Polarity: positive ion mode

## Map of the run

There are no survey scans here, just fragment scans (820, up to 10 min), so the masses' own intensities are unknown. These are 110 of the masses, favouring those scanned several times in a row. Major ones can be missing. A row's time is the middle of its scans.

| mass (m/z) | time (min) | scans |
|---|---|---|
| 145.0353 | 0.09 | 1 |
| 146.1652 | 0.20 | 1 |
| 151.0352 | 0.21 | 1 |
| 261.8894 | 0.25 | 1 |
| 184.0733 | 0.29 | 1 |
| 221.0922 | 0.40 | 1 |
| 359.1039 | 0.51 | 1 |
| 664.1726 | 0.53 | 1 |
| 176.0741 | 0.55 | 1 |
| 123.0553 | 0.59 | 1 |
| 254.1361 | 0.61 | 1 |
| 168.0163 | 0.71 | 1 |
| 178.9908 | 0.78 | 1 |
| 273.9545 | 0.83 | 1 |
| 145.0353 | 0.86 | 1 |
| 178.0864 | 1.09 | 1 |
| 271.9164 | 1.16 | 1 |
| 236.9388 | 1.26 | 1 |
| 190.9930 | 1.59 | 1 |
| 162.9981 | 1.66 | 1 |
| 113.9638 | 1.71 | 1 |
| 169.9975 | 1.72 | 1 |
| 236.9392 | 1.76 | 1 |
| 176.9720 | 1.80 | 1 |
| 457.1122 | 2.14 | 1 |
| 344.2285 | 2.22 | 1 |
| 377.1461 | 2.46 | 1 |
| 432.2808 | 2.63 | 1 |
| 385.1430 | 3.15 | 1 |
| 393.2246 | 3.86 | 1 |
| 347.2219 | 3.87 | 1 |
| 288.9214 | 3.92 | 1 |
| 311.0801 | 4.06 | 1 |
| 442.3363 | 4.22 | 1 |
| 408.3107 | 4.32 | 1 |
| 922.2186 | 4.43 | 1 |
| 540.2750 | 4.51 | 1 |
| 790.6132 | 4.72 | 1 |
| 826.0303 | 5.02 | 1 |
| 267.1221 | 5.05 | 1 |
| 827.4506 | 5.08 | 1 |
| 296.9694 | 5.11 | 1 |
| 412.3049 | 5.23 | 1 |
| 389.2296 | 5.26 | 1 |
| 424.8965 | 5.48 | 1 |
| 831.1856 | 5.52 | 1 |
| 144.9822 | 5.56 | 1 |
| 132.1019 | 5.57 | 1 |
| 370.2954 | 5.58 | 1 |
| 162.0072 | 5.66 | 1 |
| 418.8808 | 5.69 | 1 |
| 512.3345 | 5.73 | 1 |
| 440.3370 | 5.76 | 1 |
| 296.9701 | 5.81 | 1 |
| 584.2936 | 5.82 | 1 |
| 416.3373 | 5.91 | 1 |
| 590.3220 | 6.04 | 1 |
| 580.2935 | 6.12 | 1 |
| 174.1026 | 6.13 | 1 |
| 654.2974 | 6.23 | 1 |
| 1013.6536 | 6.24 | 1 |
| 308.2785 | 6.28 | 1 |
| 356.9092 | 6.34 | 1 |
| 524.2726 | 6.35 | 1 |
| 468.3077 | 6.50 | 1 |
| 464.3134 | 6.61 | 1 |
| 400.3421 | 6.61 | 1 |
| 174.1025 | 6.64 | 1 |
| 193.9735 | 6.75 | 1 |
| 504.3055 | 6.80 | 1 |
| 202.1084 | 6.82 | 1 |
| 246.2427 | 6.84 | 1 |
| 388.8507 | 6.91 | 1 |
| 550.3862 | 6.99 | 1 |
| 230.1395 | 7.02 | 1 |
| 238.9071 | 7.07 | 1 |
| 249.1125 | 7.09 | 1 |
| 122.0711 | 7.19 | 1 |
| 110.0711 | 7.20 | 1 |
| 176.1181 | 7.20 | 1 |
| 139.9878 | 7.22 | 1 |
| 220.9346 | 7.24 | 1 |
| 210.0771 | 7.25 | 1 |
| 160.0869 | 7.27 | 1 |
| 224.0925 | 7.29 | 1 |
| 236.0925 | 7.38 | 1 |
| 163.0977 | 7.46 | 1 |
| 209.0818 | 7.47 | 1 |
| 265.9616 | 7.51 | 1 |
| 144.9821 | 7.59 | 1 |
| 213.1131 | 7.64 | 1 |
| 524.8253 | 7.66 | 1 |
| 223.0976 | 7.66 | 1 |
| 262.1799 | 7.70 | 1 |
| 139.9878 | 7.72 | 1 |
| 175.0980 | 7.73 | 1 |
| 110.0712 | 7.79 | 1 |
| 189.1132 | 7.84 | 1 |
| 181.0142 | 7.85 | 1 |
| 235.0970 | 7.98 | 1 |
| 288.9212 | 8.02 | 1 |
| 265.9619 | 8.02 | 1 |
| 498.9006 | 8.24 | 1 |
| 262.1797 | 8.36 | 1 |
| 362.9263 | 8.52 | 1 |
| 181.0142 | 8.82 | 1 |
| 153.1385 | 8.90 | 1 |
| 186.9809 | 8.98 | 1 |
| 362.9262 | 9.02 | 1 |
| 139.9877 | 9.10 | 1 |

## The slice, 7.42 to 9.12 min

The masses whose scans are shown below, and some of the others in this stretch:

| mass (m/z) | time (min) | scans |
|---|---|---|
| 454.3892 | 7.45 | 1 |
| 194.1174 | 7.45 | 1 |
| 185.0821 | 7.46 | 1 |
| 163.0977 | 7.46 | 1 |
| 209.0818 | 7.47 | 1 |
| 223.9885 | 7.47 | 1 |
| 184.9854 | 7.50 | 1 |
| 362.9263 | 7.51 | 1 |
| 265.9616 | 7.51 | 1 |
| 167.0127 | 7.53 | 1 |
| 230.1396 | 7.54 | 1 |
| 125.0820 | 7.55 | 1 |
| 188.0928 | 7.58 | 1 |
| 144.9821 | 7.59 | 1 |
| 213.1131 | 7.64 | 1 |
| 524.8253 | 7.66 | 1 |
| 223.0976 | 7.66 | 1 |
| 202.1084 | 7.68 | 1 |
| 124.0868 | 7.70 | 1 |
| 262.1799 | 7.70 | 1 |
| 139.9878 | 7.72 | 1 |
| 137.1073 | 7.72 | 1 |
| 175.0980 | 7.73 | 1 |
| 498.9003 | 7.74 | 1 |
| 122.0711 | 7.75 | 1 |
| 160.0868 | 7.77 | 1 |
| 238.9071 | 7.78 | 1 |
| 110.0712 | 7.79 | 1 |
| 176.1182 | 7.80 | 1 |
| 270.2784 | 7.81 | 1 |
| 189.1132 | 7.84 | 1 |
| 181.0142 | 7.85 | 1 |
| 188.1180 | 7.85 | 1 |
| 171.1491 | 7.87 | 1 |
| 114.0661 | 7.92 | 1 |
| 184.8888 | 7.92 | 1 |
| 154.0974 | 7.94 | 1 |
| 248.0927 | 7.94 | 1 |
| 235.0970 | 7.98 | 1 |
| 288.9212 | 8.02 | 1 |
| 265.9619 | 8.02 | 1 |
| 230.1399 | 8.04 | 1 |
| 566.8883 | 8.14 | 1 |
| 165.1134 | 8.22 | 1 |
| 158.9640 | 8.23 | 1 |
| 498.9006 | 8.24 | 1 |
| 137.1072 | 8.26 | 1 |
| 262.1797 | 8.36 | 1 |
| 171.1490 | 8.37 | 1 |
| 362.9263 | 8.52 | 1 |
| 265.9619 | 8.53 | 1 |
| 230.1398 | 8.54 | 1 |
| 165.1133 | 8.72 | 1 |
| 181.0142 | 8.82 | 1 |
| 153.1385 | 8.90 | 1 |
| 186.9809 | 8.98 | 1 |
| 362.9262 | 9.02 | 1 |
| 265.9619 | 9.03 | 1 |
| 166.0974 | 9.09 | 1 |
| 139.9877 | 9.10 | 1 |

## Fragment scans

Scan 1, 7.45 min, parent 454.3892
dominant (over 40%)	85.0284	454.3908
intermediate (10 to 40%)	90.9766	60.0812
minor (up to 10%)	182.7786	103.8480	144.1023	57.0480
Ion formula C27H52NO4+; adduct and structure open. Likely class: Fatty Acyls.
Peaks: 60.0812: C3H10N+; 85.0284: C4H5O2+; 144.1023: C7H14NO2+; 454.3908: C27H52NO4+ (precursor)

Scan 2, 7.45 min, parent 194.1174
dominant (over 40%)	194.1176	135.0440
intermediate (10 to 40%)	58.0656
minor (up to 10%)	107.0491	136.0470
[M]+ of C11H16NO2; best candidate, uncertain: (4-carboxyphenyl)methyl-trimethylazanium, C[N+](C)(C)Cc1ccc(C(=O)O)cc1.
Structure candidates for C11H16NO2 [M]+, most likely first: 0.58 (4-carboxyphenyl)methyl-trimethylazanium, C[N+](C)(C)Cc1ccc(C(=O)O)cc1; 0.06 (3-carboxyphenyl)methyl-trimethylazanium, C[N+](C)(C)Cc1cccc(C(=O)O)c1; 0.36 none of these
Peaks: 58.0656: C3H8N+; 107.0491: C7H7O+; 135.0440: C8H7O2+; 194.1176: C11H16NO2+ (precursor)

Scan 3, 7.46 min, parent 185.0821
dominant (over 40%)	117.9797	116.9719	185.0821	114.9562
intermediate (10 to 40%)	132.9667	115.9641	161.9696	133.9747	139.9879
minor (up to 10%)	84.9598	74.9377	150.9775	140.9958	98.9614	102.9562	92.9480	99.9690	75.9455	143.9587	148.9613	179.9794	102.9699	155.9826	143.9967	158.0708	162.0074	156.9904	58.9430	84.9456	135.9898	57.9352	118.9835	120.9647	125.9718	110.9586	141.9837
Likely inorganic or metal-containing ion.

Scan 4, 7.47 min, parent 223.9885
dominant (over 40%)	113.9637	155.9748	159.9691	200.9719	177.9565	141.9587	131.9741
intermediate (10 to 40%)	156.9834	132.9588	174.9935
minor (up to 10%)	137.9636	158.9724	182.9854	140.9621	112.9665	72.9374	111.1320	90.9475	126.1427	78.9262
Likely inorganic or metal-containing ion.

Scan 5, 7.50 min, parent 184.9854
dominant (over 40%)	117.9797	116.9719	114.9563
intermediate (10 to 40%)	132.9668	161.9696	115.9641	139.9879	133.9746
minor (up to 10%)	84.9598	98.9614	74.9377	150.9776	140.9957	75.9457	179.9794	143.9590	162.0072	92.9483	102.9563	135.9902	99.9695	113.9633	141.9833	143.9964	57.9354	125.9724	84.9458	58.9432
Likely inorganic or metal-containing ion.

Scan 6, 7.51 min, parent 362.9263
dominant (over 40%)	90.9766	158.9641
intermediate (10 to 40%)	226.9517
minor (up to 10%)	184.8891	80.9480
Likely salt cluster ion.

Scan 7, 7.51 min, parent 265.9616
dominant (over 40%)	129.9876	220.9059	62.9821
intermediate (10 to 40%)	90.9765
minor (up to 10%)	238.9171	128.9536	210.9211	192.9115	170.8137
Likely inorganic or metal-containing ion.

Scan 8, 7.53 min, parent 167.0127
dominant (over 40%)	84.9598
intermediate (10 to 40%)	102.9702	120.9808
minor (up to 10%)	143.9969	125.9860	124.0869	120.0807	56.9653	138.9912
Likely inorganic or metal-containing ion.

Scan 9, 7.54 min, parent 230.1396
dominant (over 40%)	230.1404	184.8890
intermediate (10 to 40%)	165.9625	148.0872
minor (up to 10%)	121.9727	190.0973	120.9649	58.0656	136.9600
Best ion formula, uncertain: C12H16N5+. Another ion of the same compound would help confirm this.

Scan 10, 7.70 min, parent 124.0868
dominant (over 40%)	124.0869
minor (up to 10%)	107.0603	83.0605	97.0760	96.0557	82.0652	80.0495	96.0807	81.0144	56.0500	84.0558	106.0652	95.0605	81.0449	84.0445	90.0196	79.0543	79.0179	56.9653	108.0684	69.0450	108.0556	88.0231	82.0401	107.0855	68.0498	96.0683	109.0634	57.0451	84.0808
Ion formula C6H10N3+; adduct and structure open.
Peaks: 56.0500: C3H6N+; 57.0451: C2H5N2+; 68.0498: C4H6N+; 69.0450: C3H5N2+; 80.0495: C5H6N+; 81.0449: C4H5N2+; 82.0401: C3H4N3+; 82.0652: C5H8N+; 83.0605: C4H7N2+; 84.0558: C3H6N3+; 84.0808: C5H10N+; 95.0605: C5H7N2+; 96.0557: C4H6N3+; 97.0760: C5H9N2+; 107.0603: C6H7N2+; 108.0556: C5H6N3+; 108.0684: C6H8N2+•; 124.0869: C6H10N3+ (precursor)

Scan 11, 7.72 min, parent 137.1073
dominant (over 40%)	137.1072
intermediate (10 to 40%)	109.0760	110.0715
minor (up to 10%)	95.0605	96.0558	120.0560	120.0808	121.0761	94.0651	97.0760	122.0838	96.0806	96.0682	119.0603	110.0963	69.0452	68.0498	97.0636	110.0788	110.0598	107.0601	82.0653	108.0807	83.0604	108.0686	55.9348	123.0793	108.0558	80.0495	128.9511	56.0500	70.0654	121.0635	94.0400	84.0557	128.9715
Ion formula C8H13N2+; adduct and structure open.
Structure candidates for C8H12N2 [M+H]+, most likely first: 0.07 2-ethyl-3,5-dimethylpyrazine, CCc1ncc(C)nc1C; 0.06 2,3,5,6-Tetramethylpyrazine, Cc1nc(C)c(C)nc1C; 0.06 3-Ethyl-2,5-dimethylpyrazine, CCc1nc(C)cnc1C; 0.04 2-Isopropyl-5-methylpyrazine, Cc1cnc(C(C)C)cn1; 0.03 5-Ethyl-2,3-dimethylpyrazine, CCc1cnc(C)c(C)n1; 0.74 none of these
Peaks: 56.0500: C3H6N+; 68.0498: C4H6N+; 69.0452: C3H5N2+; 70.0654: C4H8N+; 80.0495: C5H6N+; 82.0653: C5H8N+; 83.0604: C4H7N2+; 94.0651: C6H8N+; 95.0605: C5H7N2+; 96.0806: C6H10N+; 97.0760: C5H9N2+; 107.0601: C6H7N2+; 108.0807: C7H10N+; 109.0760: C6H9N2+; 110.0963: C7H12N+; 120.0808: C8H10N+; 121.0761: C7H9N2+; 122.0838: C7H10N2+•; 137.1072: C8H13N2+ (precursor)

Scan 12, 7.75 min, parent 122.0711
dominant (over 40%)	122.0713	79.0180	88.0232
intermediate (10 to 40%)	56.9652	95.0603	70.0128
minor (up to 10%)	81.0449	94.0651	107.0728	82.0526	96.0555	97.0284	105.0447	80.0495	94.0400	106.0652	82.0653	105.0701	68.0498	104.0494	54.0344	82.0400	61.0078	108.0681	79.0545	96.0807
Best ion formula, uncertain: C6H8N3+. May be an in-source fragment.

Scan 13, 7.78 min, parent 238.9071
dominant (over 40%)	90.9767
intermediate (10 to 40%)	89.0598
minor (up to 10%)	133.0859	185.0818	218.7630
Likely inorganic or metal-containing ion.

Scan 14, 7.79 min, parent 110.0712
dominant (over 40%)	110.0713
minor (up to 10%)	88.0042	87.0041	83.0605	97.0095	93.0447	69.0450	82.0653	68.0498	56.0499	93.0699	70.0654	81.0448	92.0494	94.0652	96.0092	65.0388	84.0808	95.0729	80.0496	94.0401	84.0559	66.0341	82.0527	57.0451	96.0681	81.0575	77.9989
Best ion formula, uncertain: C5H8N3+. This spectrum alone may not be enough to confirm it.

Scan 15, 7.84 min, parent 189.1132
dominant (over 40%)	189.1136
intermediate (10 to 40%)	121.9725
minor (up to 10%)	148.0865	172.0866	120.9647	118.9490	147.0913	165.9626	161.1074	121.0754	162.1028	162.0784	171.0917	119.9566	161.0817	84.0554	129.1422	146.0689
Likely inorganic or metal-containing ion.

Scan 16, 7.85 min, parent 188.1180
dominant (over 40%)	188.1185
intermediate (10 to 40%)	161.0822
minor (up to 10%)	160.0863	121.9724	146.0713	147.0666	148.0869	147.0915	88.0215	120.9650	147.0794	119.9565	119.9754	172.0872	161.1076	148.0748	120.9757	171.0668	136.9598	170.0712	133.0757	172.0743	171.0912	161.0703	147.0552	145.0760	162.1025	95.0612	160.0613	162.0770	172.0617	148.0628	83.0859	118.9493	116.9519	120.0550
Best ion formula, uncertain: C11H14N3+.

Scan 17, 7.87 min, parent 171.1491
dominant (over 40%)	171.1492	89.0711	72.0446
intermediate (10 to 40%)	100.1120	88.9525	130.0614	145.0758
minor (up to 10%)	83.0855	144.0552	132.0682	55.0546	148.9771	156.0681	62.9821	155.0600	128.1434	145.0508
Likely formula C9H18N2O ([M+H]+, ion C9H19N2O+).
Peaks: 55.0546: C4H7+; 72.0446: C3H6NO+; 83.0855: C6H11+; 89.0711: C3H9N2O+; 100.1120: C6H14N+; 128.1434: C8H18N+; 171.1492: C9H19N2O+ (precursor)

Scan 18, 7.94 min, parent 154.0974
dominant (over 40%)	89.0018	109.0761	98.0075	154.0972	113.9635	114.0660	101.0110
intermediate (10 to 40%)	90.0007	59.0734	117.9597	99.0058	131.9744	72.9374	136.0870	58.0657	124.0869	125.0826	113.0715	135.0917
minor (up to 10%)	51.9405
Best ion formula, uncertain: C7H12N3O+.

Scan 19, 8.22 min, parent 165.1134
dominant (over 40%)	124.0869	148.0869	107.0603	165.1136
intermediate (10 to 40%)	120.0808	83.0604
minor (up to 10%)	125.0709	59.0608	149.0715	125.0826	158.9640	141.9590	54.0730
Ion formula C8H13N4+; adduct and structure open.
Peaks: 59.0608: C2H7N2+; 83.0604: C4H7N2+; 107.0603: C6H7N2+; 124.0869: C6H10N3+; 148.0869: C8H10N3+; 165.1136: C8H13N4+ (precursor)

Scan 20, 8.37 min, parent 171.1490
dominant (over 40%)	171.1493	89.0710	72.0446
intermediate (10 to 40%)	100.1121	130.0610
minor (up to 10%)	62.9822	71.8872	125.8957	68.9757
Likely formula C9H18N2O ([M+H]+, ion C9H19N2O+).
Peaks: 72.0446: C3H6NO+; 89.0710: C3H9N2O+; 100.1121: C6H14N+; 171.1493: C9H19N2O+ (precursor)

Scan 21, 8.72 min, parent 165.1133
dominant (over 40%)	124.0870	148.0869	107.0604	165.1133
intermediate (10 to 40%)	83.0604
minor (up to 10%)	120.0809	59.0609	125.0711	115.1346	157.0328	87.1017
Ion formula C8H13N4+; adduct and structure open.
Peaks: 59.0609: C2H7N2+; 83.0604: C4H7N2+; 107.0604: C6H7N2+; 124.0870: C6H10N3+; 148.0869: C8H10N3+; 165.1133: C8H13N4+ (precursor)

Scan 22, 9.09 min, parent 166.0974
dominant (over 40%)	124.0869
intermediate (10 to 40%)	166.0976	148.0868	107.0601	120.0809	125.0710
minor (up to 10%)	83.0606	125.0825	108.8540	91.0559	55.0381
Likely formula C8H11N3O ([M+H]+, ion C8H12N3O+).
Peaks: 83.0606: C4H7N2+; 107.0601: C6H7N2+; 124.0869: C6H10N3+; 125.0710: C6H9N2O+; 148.0868: C8H10N3+; 166.0976: C8H12N3O+ (precursor)

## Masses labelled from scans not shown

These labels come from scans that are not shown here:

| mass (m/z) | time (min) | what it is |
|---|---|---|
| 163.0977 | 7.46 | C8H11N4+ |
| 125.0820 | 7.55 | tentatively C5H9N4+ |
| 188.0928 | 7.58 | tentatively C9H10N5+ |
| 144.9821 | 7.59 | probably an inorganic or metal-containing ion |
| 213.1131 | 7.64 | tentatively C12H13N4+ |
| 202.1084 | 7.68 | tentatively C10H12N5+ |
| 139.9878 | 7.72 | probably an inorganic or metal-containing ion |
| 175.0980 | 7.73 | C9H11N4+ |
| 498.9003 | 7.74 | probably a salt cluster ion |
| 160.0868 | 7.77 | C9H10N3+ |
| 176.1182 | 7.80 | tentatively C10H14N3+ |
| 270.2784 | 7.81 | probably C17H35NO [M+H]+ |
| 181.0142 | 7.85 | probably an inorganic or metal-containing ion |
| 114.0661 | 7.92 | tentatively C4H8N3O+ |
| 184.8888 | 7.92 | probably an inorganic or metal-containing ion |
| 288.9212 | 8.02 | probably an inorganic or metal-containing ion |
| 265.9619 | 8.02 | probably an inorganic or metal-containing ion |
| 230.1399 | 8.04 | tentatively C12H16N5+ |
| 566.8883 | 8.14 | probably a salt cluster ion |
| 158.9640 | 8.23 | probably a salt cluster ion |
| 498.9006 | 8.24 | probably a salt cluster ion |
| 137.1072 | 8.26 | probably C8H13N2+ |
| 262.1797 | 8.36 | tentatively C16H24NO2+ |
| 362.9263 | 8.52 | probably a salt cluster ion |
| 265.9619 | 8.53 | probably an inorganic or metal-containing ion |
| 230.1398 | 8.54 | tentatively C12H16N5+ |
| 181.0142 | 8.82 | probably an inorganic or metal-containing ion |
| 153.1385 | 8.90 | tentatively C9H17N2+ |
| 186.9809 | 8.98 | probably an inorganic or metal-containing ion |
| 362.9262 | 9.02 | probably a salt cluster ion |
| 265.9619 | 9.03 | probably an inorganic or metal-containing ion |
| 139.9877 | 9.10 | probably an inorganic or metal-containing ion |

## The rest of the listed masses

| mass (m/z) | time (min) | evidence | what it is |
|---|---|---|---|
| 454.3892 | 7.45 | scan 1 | C27H52NO4+ |
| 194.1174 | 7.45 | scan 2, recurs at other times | tentatively (4-carboxyphenyl)methyl-trimethylazanium, C11H16NO2 [M]+, usually a lab contaminant (perhaps background, or a peak's tail) |
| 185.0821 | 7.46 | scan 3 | probably an inorganic or metal-containing ion |
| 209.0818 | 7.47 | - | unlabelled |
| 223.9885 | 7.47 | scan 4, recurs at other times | probably an inorganic or metal-containing ion (perhaps background, or a peak's tail) |
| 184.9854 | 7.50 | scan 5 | probably an inorganic or metal-containing ion |
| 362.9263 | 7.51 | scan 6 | probably a salt cluster ion |
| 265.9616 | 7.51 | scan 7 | probably an inorganic or metal-containing ion |
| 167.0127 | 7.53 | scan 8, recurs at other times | probably an inorganic or metal-containing ion (perhaps background, or a peak's tail) |
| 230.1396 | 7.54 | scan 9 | tentatively C12H16N5+ |
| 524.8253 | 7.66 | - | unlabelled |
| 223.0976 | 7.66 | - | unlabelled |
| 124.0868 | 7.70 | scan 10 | C6H10N3+ |
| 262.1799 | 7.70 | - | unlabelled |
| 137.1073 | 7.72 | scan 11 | C8H13N2+ |
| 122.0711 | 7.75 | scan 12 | tentatively C6H8N3+ |
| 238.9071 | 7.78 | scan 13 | probably an inorganic or metal-containing ion |
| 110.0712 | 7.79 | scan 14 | tentatively C5H8N3+ |
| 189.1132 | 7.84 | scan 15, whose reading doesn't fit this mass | unlabelled |
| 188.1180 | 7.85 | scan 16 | tentatively C11H14N3+ |
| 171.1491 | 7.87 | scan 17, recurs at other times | probably C9H18N2O [M+H]+ (perhaps background, or a peak's tail) |
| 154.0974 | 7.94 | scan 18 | tentatively C7H12N3O+ |
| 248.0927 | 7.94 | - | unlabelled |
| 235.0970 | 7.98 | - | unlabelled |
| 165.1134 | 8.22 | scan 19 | C8H13N4+ |
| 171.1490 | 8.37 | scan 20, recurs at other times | probably C9H18N2O [M+H]+ (perhaps background, or a peak's tail) |
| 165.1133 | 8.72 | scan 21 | C8H13N4+ |
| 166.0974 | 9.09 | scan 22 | probably C8H11N3O [M+H]+ |